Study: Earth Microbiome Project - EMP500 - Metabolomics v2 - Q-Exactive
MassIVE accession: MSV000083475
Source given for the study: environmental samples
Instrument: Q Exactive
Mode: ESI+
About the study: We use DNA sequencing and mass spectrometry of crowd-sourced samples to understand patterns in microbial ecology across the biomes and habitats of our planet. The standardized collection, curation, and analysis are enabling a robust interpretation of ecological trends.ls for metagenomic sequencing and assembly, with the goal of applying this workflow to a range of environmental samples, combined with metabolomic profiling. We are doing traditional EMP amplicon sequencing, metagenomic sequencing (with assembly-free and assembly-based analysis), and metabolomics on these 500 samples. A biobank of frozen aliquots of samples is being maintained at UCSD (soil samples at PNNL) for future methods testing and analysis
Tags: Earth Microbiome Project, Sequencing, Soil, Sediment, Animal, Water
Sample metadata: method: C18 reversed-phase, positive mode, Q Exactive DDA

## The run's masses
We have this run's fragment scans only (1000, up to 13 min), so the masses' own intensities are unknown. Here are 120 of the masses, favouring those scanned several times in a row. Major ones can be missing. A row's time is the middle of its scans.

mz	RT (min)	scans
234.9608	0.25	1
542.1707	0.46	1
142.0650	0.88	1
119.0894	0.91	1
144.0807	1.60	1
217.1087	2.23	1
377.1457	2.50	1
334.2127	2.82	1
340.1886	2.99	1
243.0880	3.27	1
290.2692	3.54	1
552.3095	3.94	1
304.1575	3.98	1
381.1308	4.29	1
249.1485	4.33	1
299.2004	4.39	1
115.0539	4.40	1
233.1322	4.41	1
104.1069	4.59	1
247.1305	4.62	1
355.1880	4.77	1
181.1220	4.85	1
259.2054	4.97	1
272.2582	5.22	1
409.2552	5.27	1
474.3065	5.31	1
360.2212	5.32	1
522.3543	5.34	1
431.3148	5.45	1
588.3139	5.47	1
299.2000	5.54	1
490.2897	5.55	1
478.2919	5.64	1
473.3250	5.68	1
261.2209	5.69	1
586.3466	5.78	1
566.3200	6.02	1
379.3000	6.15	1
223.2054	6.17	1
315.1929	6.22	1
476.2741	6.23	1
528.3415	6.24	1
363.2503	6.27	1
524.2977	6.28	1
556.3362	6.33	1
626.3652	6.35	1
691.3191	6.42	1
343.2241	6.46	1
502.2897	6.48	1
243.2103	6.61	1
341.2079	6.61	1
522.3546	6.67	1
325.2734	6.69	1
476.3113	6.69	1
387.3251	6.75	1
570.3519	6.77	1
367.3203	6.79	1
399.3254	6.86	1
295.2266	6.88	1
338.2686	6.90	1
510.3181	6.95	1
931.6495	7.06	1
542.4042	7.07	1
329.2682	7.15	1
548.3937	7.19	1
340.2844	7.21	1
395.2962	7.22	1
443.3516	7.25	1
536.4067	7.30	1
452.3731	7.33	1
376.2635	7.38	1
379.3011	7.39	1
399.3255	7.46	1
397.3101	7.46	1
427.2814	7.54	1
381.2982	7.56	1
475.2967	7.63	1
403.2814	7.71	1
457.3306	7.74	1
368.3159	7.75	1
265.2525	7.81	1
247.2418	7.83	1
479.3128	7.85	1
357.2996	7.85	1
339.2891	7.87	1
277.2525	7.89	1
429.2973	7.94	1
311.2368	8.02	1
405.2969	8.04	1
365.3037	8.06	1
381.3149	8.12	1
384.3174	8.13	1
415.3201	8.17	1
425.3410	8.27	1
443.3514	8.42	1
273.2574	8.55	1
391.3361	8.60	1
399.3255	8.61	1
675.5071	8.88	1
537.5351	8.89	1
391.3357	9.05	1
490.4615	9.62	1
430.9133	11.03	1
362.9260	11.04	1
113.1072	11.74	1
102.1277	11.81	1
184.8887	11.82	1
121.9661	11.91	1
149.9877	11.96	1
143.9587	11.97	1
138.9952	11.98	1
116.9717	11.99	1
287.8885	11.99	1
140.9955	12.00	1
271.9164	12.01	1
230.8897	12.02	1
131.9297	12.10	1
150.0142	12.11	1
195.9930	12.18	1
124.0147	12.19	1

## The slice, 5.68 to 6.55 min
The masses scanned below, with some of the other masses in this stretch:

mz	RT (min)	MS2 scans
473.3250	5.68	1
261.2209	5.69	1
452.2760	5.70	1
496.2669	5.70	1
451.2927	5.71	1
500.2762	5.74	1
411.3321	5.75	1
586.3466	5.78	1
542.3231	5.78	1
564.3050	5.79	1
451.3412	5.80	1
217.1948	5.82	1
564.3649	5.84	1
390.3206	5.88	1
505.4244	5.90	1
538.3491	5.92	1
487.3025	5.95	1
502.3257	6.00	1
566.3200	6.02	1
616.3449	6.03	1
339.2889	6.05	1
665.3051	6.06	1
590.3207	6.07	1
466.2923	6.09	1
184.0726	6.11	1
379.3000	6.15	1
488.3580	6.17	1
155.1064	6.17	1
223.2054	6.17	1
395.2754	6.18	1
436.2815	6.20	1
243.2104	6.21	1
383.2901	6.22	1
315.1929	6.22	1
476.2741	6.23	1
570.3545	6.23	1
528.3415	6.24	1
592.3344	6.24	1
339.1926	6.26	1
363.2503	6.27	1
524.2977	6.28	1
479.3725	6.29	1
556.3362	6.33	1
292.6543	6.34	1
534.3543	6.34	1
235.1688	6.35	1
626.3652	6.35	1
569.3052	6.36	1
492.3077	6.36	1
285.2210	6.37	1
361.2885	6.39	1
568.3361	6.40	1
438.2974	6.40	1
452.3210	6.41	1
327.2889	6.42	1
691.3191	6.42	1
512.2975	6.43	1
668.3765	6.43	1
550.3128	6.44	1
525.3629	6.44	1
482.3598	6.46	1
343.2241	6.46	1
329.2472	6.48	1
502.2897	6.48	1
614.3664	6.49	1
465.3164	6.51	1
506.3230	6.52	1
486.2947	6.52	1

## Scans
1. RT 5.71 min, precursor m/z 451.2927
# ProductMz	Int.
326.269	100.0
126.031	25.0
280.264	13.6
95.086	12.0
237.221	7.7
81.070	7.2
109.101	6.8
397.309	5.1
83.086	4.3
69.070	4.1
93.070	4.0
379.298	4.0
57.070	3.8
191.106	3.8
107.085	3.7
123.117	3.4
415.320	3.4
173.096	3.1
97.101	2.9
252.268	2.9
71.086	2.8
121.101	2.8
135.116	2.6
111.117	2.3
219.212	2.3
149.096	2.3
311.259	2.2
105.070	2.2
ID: Fragments with one fitting formula: 109.101 C8H13+, 95.086 C7H11+, 81.070 C6H9+.

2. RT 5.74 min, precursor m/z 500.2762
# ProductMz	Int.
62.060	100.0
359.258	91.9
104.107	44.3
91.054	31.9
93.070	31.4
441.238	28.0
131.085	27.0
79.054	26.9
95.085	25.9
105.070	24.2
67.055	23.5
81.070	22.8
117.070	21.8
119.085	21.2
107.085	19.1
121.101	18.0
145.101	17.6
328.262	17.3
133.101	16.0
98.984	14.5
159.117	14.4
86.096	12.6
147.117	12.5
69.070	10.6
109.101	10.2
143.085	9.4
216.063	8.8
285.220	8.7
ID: Level 3: LPE 20:5 | C25H42NO7P | [M+H]+.
Annotated peaks:
359.258 C23H35O3+
285.220 C20H29O+
216.063 C5H15NO6P+
159.117 C12H15+
147.117 C11H15+
145.101 C11H13+
143.085 C11H11+
133.101 C10H13+
131.085 C10H11+
121.101 C9H13+
119.085 C9H11+
117.070 C9H9+
109.101 C8H13+
107.085 C8H11+
105.070 C8H9+
98.984 H4O4P+
95.085 C7H11+
93.070 C7H9+
91.054 C7H7+
81.070 C6H9+
79.054 C6H7+
69.070 C5H9+
67.055 C5H7+
62.060 C2H8NO+

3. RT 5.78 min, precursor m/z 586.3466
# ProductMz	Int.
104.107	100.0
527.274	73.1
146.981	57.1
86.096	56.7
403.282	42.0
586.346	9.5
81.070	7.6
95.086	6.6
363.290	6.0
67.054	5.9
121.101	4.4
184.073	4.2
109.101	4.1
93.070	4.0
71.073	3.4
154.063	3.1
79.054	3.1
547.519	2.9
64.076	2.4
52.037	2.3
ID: Ion C28H54NNaO8P+, likely [M+Na]+ of C28H54NO8P; structure open. Likely class: Glycerophospholipids.
Annotated peaks:
586.346 C28H54NNaO8P+ (precursor)
527.274 C25H45NaO8P+ loss of C3H9N
403.282 C23H40NaO4+
146.981 C2H5NaO4P+
121.101 C9H13+
109.101 C8H13+
104.107 C5H14NO+
95.086 C7H11+
86.096 C5H12N+
81.070 C6H9+
67.054 C5H7+

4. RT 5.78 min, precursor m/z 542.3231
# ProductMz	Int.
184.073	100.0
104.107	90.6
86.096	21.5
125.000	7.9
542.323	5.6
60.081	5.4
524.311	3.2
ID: LPC 20:5, C28H48NO7P, [M+H]+; lysophosphatidylcholine by its class-specific fragments.
Annotated peaks:
542.323 C28H49NO7P+ (precursor)
184.073 C5H15NO4P+
125.000 C2H6O4P+
104.107 C5H14NO+
86.096 C5H12N+
60.081 C3H10N+

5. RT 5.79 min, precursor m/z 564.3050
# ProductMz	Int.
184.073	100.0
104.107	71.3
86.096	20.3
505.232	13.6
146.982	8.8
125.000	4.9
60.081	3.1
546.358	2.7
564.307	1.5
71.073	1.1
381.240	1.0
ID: Elutes with scan 4, and the two masses fit one molecule, C28H48NO7P, as [M+H]+ there and [M+Na]+ here. That would make the ion C28H48NNaO7P+.
Annotated peaks:
564.307 C28H48NNaO7P+ (precursor)
505.232 C25H39NaO7P+ loss of C3H9N
146.982 C2H5NaO4P+
104.107 C5H14NO+
86.096 C5H12N+

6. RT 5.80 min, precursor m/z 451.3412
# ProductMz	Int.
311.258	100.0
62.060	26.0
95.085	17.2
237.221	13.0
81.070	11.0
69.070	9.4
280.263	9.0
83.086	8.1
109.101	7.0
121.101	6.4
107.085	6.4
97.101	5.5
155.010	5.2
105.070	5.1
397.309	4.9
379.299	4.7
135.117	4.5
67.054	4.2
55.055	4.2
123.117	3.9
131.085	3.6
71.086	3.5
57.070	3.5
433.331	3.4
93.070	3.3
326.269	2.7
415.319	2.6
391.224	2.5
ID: Precursor ion composition C27H47O5+; no structure assigned.
Annotated peaks:
397.309 C27H41O2+ loss of 3 H2O
379.299 C27H39O+
311.258 C19H35O3+
237.221 C16H29O+
135.117 C10H15+
121.101 C9H13+
109.101 C8H13+
107.085 C8H11+
105.070 C8H9+
97.101 C7H13+
95.085 C7H11+
83.086 C6H11+
81.070 C6H9+
69.070 C5H9+
67.054 C5H7+
55.055 C4H7+

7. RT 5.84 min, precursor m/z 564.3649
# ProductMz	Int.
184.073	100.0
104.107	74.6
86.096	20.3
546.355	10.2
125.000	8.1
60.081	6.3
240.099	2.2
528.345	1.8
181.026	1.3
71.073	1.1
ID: Elutes with scan 3, and together they fit one molecule, C28H54NO8P, as [M+Na]+ there and [M+H]+ here. [M+H]+ of PC 20:1, C28H54NO8P.
Annotated peaks:
546.355 C28H53NO7P+ loss of H2O
184.073 C5H15NO4P+
125.000 C2H6O4P+
104.107 C5H14NO+
86.096 C5H12N+
60.081 C3H10N+

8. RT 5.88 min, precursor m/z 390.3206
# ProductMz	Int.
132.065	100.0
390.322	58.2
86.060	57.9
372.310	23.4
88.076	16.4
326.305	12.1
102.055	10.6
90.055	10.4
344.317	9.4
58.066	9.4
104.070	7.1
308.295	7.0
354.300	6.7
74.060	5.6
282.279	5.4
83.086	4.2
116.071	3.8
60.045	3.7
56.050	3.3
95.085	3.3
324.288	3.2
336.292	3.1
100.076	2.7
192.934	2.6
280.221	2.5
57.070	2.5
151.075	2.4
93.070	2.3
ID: Ion C21H44NO5+, likely [M+H]+ of C21H43NO5; structure open.
Annotated peaks:
390.322 C21H44NO5+ (precursor)
372.310 C21H42NO4+ loss of H2O
354.300 C21H40NO3+ loss of 2 H2O
344.317 C20H42NO3+ loss of CH2O2
326.305 C20H40NO2+ loss of CH2O2 + H2O
308.295 C20H38NO+
282.279 C18H36NO+
132.065 C5H10NO3+
104.070 C4H10NO2+
102.055 C4H8NO2+
90.055 C3H8NO2+
88.076 C4H10NO+
86.060 C4H8NO+
83.086 C6H11+
74.060 C3H8NO+
58.066 C3H8N+
Structure candidates for C21H43NO5 [M+H]+, most likely first:
CCCCCCCCCCCCCCC(O)C(O)C(CO)NC(C)C(=O)O (in silico) 0.18
something else 0.82

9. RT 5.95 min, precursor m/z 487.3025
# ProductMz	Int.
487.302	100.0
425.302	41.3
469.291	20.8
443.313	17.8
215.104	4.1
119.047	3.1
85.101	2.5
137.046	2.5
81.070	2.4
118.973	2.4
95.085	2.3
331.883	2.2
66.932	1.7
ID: Ion C27H44NaO6+, likely [M+Na]+ of C27H44O6; structure open.
Annotated peaks:
487.302 C27H44NaO6+ (precursor)
469.291 C27H42NaO5+ loss of H2O
443.313 C26H44NaO4+ loss of CO2
425.302 C26H42NaO3+ loss of CH2O3
215.104 C12H16NaO2+
119.047 C6H8NaO+
118.973 C4NaO3+
95.085 C7H11+
85.101 C6H13+
81.070 C6H9+
Structure candidates for C27H44O6 [M+Na]+, most likely first:
Aerocavin, CCCCCCCCCC(O)CC1CC(O)CC(C)=CCC=CCC(CC(=O)O)=CC(=O)O1 0.20
something else 0.80

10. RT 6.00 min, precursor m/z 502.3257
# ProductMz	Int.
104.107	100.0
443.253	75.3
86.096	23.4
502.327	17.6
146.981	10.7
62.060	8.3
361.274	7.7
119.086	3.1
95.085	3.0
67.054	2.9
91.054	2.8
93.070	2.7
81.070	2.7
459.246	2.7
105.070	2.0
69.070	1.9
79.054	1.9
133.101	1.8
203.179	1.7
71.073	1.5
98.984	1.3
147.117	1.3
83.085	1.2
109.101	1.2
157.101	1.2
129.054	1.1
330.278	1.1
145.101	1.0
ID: Ion C24H50NNaO6P+, likely [M+Na]+ of C24H50NO6P; structure open. Likely class: Glycerophospholipids.
Annotated peaks:
502.327 C24H50NNaO6P+ (precursor)
443.253 C21H41NaO6P+ loss of C3H9N
361.274 C23H37O3+
146.981 C2H5NaO4P+
104.107 C5H14NO+
86.096 C5H12N+
62.060 C2H8NO+

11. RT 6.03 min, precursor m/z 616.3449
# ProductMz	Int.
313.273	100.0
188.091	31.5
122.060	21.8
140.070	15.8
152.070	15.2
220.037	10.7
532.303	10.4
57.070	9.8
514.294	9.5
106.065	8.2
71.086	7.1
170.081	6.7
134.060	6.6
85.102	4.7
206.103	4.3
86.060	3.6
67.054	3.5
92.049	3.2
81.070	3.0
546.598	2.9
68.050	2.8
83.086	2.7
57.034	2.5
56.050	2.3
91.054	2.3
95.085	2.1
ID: Ion C27H55NO12P+, likely [M+H]+ of C27H54NO12P; structure open. Likely class: Glycerophospholipids.
Annotated peaks:
532.303 C26H47NO8P+
514.294 C26H45NO7P+
313.273 C19H37O3+
220.037 C7H11NO5P+
206.103 C8H16NO5+
188.091 C8H14NO4+
170.081 C8H12NO3+
152.070 C8H10NO2+
140.070 C7H10NO2+
134.060 C8H8NO+
122.060 C7H8NO+
106.065 C7H8N+
85.102 C6H13+
71.086 C5H11+
57.070 C4H9+
Structure candidates for C27H54NO12P [M+H]+, most likely first:
CCCCCCCCCCCCCCCC(=O)OCC(O)COP(=O)(O)OCCNCC1(O)OCC(O)C(O)C1O 0.24
CCCCCCCCCCCCCCCC(=O)OC(CO)COP(=O)(O)OCCNCC1(O)OCC(O)C(O)C1O 0.09
something else 0.67

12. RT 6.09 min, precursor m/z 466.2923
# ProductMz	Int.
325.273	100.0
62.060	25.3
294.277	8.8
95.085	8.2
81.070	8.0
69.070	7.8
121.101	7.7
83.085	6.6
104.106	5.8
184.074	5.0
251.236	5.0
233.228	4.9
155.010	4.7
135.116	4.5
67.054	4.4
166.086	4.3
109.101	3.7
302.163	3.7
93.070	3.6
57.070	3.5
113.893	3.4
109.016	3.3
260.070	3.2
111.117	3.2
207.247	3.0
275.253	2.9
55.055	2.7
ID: Ion formula C22H45NO7P+; adduct and structure open. Likely class: Glycerophospholipids.
Annotated peaks:
325.273 C20H37O3+
251.236 C17H31O+
184.074 C5H15NO4P+
166.086 C9H12NO2+
155.010 C3H8O5P+
135.116 C10H15+
121.101 C9H13+
104.106 C5H14NO+
95.085 C7H11+
83.085 C6H11+
81.070 C6H9+
69.070 C5H9+
67.054 C5H7+
62.060 C2H8NO+

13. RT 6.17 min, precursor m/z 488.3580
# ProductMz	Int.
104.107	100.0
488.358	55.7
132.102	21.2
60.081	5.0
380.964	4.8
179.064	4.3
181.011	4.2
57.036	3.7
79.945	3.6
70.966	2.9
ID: Likely CCCCCCC=CCCCCCCCC(=O)OCC(O)COC(OCC[N+](C)(C)C)C(=O)[O-] or a close isomer (C26H49NO7, [M+H]+).
Annotated peaks:
488.358 C26H50NO7+ (precursor)
132.102 C6H14NO2+
104.107 C5H14NO+
60.081 C3H10N+

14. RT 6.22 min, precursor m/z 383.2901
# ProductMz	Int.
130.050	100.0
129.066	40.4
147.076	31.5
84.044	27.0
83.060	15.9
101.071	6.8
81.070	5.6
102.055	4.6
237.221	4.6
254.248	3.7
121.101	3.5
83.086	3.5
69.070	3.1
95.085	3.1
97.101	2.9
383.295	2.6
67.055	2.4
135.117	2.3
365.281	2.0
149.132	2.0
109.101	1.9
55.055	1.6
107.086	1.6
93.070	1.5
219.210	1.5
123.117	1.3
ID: Lipid FA 16:1 amide of glutamine (C21H38N2O4, [M+H]+), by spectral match. Belongs to N-acyl amide.
Annotated peaks:
254.248 C16H32NO+
237.221 C16H29O+
219.210 C16H27+
149.132 C11H17+
147.076 C5H11N2O3+
135.117 C10H15+
130.050 C5H8NO3+
129.066 C5H9N2O2+
123.117 C9H15+
121.101 C9H13+
109.101 C8H13+
107.086 C8H11+
102.055 C4H8NO2+
101.071 C4H9N2O+
97.101 C7H13+
95.085 C7H11+
93.070 C7H9+
84.044 C4H6NO+
83.086 C6H11+
83.060 C4H7N2+
81.070 C6H9+

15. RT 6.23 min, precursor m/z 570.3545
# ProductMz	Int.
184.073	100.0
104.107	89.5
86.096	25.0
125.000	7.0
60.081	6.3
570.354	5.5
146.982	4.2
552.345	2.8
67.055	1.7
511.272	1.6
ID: Ion formula C30H53NO7P+; adduct and structure open. Likely class: Glycerophospholipids.
Annotated peaks:
570.354 C30H53NO7P+ (precursor)
184.073 C5H15NO4P+
125.000 C2H6O4P+
104.107 C5H14NO+
86.096 C5H12N+
60.081 C3H10N+

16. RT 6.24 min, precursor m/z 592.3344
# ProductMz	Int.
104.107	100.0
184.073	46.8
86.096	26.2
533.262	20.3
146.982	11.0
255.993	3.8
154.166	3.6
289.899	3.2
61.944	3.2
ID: Likely the lipid LPC 22:5 (C30H52NO7P, [M+Na]+).
Annotated peaks:
533.262 C27H43NaO7P+ loss of C3H9N
146.982 C2H5NaO4P+
104.107 C5H14NO+
86.096 C5H12N+

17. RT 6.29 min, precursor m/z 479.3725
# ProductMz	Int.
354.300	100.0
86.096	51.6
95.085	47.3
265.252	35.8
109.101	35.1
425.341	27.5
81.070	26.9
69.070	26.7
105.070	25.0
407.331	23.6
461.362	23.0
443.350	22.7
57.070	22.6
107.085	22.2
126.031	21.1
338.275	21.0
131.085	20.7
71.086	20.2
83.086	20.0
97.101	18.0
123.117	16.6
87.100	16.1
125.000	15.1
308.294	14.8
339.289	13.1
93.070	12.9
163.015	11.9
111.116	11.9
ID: Losses from the precursor: H2O to 461.362, 3 H2O to 425.341. Fragments with one fitting formula: 131.085 C10H11+, 123.117 C9H15+, 111.116 C8H15+, 109.101 C8H13+, 107.085 C8H11+, 105.070 C8H9+, 97.101 C7H13+, 95.085 C7H11+, 93.070 C7H9+, 86.096 C5H12N+, 83.086 C6H11+, 81.070 C6H9+, 71.086 C5H11+, 69.070 C5H9+.

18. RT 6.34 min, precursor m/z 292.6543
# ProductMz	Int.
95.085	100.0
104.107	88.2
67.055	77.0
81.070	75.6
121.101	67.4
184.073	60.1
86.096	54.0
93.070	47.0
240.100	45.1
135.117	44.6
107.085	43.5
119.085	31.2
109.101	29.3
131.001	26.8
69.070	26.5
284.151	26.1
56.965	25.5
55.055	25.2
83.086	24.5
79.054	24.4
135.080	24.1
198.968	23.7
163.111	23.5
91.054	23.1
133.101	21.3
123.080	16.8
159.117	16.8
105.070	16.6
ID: Fragments with one fitting formula: 91.054 C7H7+, 86.096 C5H12N+, 83.086 C6H11+, 81.070 C6H9+, 79.054 C6H7+, 69.070 C5H9+, 67.055 C5H7+, 55.055 C4H7+.

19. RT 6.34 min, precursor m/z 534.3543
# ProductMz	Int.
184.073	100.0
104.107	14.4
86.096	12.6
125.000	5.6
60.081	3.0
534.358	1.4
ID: Level 3: LPC 19:2 | C27H52NO7P | [M+H]+. Double-bond position and branching are not determined.
Annotated peaks:
534.358 C27H53NO7P+ (precursor)
184.073 C5H15NO4P+
125.000 C2H6O4P+
104.107 C5H14NO+
86.096 C5H12N+

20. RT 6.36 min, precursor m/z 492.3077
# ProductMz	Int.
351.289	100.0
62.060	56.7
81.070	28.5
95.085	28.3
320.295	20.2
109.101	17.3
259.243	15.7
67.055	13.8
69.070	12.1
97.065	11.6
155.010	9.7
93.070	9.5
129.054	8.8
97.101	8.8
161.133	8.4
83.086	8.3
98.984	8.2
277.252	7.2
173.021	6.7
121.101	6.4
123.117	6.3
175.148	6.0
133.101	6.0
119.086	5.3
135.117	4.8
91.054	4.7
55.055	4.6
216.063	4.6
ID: [M+H]+ of LPE 19:2, C24H46NO7P (rule-based lipid annotation).
Annotated peaks:
351.289 C22H39O3+
320.295 C21H38NO+
277.252 C19H33O+
259.243 C19H31+
216.063 C5H15NO6P+
175.148 C13H19+
173.021 C3H10O6P+
161.133 C12H17+
155.010 C3H8O5P+
135.117 C10H15+
133.101 C10H13+
129.054 C6H9O3+
123.117 C9H15+
121.101 C9H13+
119.086 C9H11+
109.101 C8H13+
98.984 H4O4P+
97.101 C7H13+
97.065 C6H9O+
95.085 C7H11+
93.070 C7H9+
91.054 C7H7+
83.086 C6H11+
81.070 C6H9+
69.070 C5H9+
67.055 C5H7+
62.060 C2H8NO+
55.055 C4H7+

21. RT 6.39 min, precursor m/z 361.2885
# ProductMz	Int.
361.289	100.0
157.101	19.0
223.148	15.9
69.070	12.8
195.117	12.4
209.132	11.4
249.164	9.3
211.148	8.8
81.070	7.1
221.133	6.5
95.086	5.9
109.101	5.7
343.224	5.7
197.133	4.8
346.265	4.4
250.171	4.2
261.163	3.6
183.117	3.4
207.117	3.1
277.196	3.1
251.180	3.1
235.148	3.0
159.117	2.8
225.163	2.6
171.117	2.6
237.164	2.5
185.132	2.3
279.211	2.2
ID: Ion formula C27H37+; adduct and structure open.
Annotated peaks:
361.289 C27H37+ (precursor)
346.265 C26H34+•
279.211 C21H27+ loss of C6H10
261.163 C20H21+
251.180 C19H23+
250.171 C19H22+•
249.164 C19H21+
237.164 C18H21+
235.148 C18H19+
225.163 C17H21+
223.148 C17H19+
221.133 C17H17+
211.148 C16H19+
209.132 C16H17+
207.117 C16H15+
197.133 C15H17+
195.117 C15H15+
185.132 C14H17+
183.117 C14H15+
171.117 C13H15+
159.117 C12H15+
157.101 C12H13+
109.101 C8H13+
95.086 C7H11+
81.070 C6H9+
69.070 C5H9+

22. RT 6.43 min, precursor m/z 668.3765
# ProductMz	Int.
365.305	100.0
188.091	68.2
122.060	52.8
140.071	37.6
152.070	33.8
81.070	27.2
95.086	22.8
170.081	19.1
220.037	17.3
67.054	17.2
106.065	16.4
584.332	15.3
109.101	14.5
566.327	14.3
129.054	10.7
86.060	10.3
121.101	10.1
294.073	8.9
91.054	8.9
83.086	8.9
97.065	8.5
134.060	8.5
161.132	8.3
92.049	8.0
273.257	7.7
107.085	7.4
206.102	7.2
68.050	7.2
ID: Candidate ion formulas, none certain: C31H59NO12P+ 0.73; C36H55NNaO9+ 0.09. If C31H59NO12P+: fragments: 365.305 C23H41O3+, 294.073 C10H17NO7P+, 273.257 C20H33+, 220.037 C7H11NO5P+, 206.102 C8H16NO5+, 188.091 C8H14NO4+, 170.081 C8H12NO3+, 161.132 C12H17+, 152.070 C8H10NO2+, 140.071 C7H10NO2+, 134.060 C8H8NO+, 129.054 C6H9O3+, 122.060 C7H8NO+, 121.101 C9H13+, 109.101 C8H13+, 107.085 C8H11+, 106.065 C7H8N+, 97.065 C6H9O+, 95.086 C7H11+, 92.049 C6H6N+, 91.054 C7H7+, 86.060 C4H8NO+, 83.086 C6H11+, 81.070 C6H9+, 68.050 C4H6N+, 67.054 C5H7+.

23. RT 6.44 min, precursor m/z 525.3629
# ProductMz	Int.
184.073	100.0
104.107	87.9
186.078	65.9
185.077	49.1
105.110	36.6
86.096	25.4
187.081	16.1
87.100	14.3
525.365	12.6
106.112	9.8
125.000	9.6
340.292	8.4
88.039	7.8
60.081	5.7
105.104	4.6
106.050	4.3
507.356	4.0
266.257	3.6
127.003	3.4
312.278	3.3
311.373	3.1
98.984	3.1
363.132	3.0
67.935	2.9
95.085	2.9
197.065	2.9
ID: Fragments with one fitting formula: 104.107 C5H14NO+, 88.039 C3H6NO2+, 86.096 C5H12N+.

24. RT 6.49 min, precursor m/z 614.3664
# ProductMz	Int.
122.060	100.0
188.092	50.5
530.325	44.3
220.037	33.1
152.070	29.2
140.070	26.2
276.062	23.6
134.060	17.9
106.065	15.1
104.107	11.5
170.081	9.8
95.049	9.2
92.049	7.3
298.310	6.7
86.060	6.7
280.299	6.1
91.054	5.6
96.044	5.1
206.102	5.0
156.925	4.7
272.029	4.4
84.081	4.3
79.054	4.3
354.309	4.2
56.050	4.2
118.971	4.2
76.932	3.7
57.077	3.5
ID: Candidate ion formulas, none certain: C28H57NO11P+ 0.22. Fragments with one fitting formula: 170.081 C8H12NO3+, 152.070 C8H10NO2+, 140.070 C7H10NO2+, 122.060 C7H8NO+, 106.065 C7H8N+, 104.107 C5H14NO+, 96.044 C5H6NO+, 95.049 C6H7O+, 92.049 C6H6N+, 86.060 C4H8NO+.

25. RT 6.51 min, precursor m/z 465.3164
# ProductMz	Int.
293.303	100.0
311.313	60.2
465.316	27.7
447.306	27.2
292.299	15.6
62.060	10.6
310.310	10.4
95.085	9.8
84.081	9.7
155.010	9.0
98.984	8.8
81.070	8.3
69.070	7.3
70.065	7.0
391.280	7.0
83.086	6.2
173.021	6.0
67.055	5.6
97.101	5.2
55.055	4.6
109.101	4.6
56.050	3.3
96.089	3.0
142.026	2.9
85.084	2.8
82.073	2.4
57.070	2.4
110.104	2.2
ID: Losses from the precursor: H2O to 447.306. Fragments with one fitting formula: 97.101 C7H13+, 95.085 C7H11+, 84.081 C5H10N+, 83.086 C6H11+, 81.070 C6H9+, 70.065 C4H8N+, 69.070 C5H9+, 67.055 C5H7+, 62.060 C2H8NO+.

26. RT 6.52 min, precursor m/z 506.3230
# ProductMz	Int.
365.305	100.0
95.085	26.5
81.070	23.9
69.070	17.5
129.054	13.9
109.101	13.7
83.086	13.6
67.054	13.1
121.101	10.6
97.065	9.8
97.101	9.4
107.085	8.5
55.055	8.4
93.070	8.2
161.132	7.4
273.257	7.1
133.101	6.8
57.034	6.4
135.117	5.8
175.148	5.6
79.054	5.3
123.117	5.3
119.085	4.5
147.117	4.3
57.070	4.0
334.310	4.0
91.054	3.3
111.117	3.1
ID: Lipid: LPE 20:2 (C25H48NO7P, [M+H]+).
Annotated peaks:
365.305 C23H41O3+
273.257 C20H33+
175.148 C13H19+
161.132 C12H17+
147.117 C11H15+
135.117 C10H15+
133.101 C10H13+
129.054 C6H9O3+
123.117 C9H15+
121.101 C9H13+
119.085 C9H11+
109.101 C8H13+
107.085 C8H11+
97.101 C7H13+
97.065 C6H9O+
95.085 C7H11+
93.070 C7H9+
83.086 C6H11+
81.070 C6H9+
79.054 C6H7+
69.070 C5H9+
67.054 C5H7+
57.070 C4H9+
57.034 C3H5O+
55.055 C4H7+

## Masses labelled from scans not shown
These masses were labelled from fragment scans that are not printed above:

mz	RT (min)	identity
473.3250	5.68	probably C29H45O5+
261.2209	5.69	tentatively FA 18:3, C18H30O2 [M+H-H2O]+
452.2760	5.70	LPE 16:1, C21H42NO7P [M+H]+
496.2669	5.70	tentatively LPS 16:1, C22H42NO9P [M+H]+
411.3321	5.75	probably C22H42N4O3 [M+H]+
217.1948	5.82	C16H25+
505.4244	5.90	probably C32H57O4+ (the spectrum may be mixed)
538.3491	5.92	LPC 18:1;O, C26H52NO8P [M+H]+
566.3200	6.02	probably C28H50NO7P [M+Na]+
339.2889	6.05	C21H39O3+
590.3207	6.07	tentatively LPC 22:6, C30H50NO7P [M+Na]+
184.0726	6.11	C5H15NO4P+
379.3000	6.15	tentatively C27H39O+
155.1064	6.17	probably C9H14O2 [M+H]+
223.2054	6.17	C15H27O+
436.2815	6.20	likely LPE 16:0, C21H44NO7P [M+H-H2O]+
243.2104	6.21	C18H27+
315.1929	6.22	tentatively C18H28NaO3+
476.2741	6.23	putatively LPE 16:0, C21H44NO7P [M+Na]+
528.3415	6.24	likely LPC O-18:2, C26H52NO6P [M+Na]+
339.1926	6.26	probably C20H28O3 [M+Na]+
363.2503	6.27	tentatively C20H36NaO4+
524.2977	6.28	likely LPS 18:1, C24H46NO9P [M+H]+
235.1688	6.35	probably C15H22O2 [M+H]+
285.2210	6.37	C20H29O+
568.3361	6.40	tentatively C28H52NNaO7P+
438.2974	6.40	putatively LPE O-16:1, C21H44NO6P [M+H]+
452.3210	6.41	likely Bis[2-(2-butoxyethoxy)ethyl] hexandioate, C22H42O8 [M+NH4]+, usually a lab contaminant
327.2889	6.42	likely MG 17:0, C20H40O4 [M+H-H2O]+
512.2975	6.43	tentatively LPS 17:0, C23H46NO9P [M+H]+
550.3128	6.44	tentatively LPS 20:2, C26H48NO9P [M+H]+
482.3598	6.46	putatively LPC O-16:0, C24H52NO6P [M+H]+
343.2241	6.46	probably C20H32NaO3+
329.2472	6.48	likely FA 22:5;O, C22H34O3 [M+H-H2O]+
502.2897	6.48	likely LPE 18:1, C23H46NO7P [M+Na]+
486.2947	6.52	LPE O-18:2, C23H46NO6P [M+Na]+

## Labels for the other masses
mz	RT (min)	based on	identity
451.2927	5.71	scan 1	unassigned
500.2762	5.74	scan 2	LPE 20:5, C25H42NO7P [M+H]+
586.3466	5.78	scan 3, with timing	probably [M+Na]+ of the molecule that gives 564.3649 (PC 20:1)
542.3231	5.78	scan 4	LPC 20:5, C28H48NO7P [M+H]+
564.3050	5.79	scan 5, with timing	probably [M+Na]+ of the molecule that gives 542.3231 (LPC 20:5)
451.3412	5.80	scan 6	C27H47O5+
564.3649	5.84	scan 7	PC 20:1, C28H54NO8P [M+H]+
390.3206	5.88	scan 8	probably C21H43NO5 [M+H]+
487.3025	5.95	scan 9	probably C27H44O6 [M+Na]+
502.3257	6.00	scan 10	probably C24H50NO6P [M+Na]+
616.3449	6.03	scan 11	probably C27H54NO12P [M+H]+
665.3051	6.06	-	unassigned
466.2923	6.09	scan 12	C22H45NO7P+
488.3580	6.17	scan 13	likely CCCCCCC=CCCCCCCCC(=O)OCC(O)COC(OCC[N+](C)(C)C)C(=O)[O-] or an isomer, C26H49NO7 [M+H]+
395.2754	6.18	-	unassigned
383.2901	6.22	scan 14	putatively FA 16:1 amide of glutamine, C21H38N2O4 [M+H]+
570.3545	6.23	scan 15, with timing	probably [M+H]+ of the molecule that gives 592.3344 (likely LPC 22:5)
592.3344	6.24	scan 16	likely LPC 22:5, C30H52NO7P [M+Na]+
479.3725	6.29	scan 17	unassigned
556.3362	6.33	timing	probably [M+Na]+ of the molecule that gives 534.3543 (LPC 19:2)
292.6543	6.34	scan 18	unassigned
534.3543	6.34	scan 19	LPC 19:2, C27H52NO7P [M+H]+
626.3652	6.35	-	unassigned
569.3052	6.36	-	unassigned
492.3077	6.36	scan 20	LPE 19:2, C24H46NO7P [M+H]+
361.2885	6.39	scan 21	C27H37+
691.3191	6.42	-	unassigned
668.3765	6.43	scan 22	unassigned
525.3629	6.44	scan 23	unassigned
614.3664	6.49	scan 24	unassigned
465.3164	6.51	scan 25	unassigned
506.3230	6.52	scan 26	LPE 20:2, C25H48NO7P [M+H]+

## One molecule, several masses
- At 5.78 min, 2 masses probably come from one molecule, LPC 20:5 (C28H48NO7P): 542.3231 [M+H]+ and 564.3050 [M+Na]+.
- At 5.84 min, 2 masses probably come from one molecule, PC 20:1 (C28H54NO8P): 564.3649 [M+H]+ and 586.3466 [M+Na]+.
- At 6.24 min, 2 masses probably come from one molecule, likely LPC 22:5 (C30H52NO7P): 592.3344 [M+Na]+ and 570.3545 [M+H]+.
- At 6.34 min, 2 masses probably come from one molecule, LPC 19:2 (C27H52NO7P): 534.3543 [M+H]+ and 556.3362 [M+Na]+.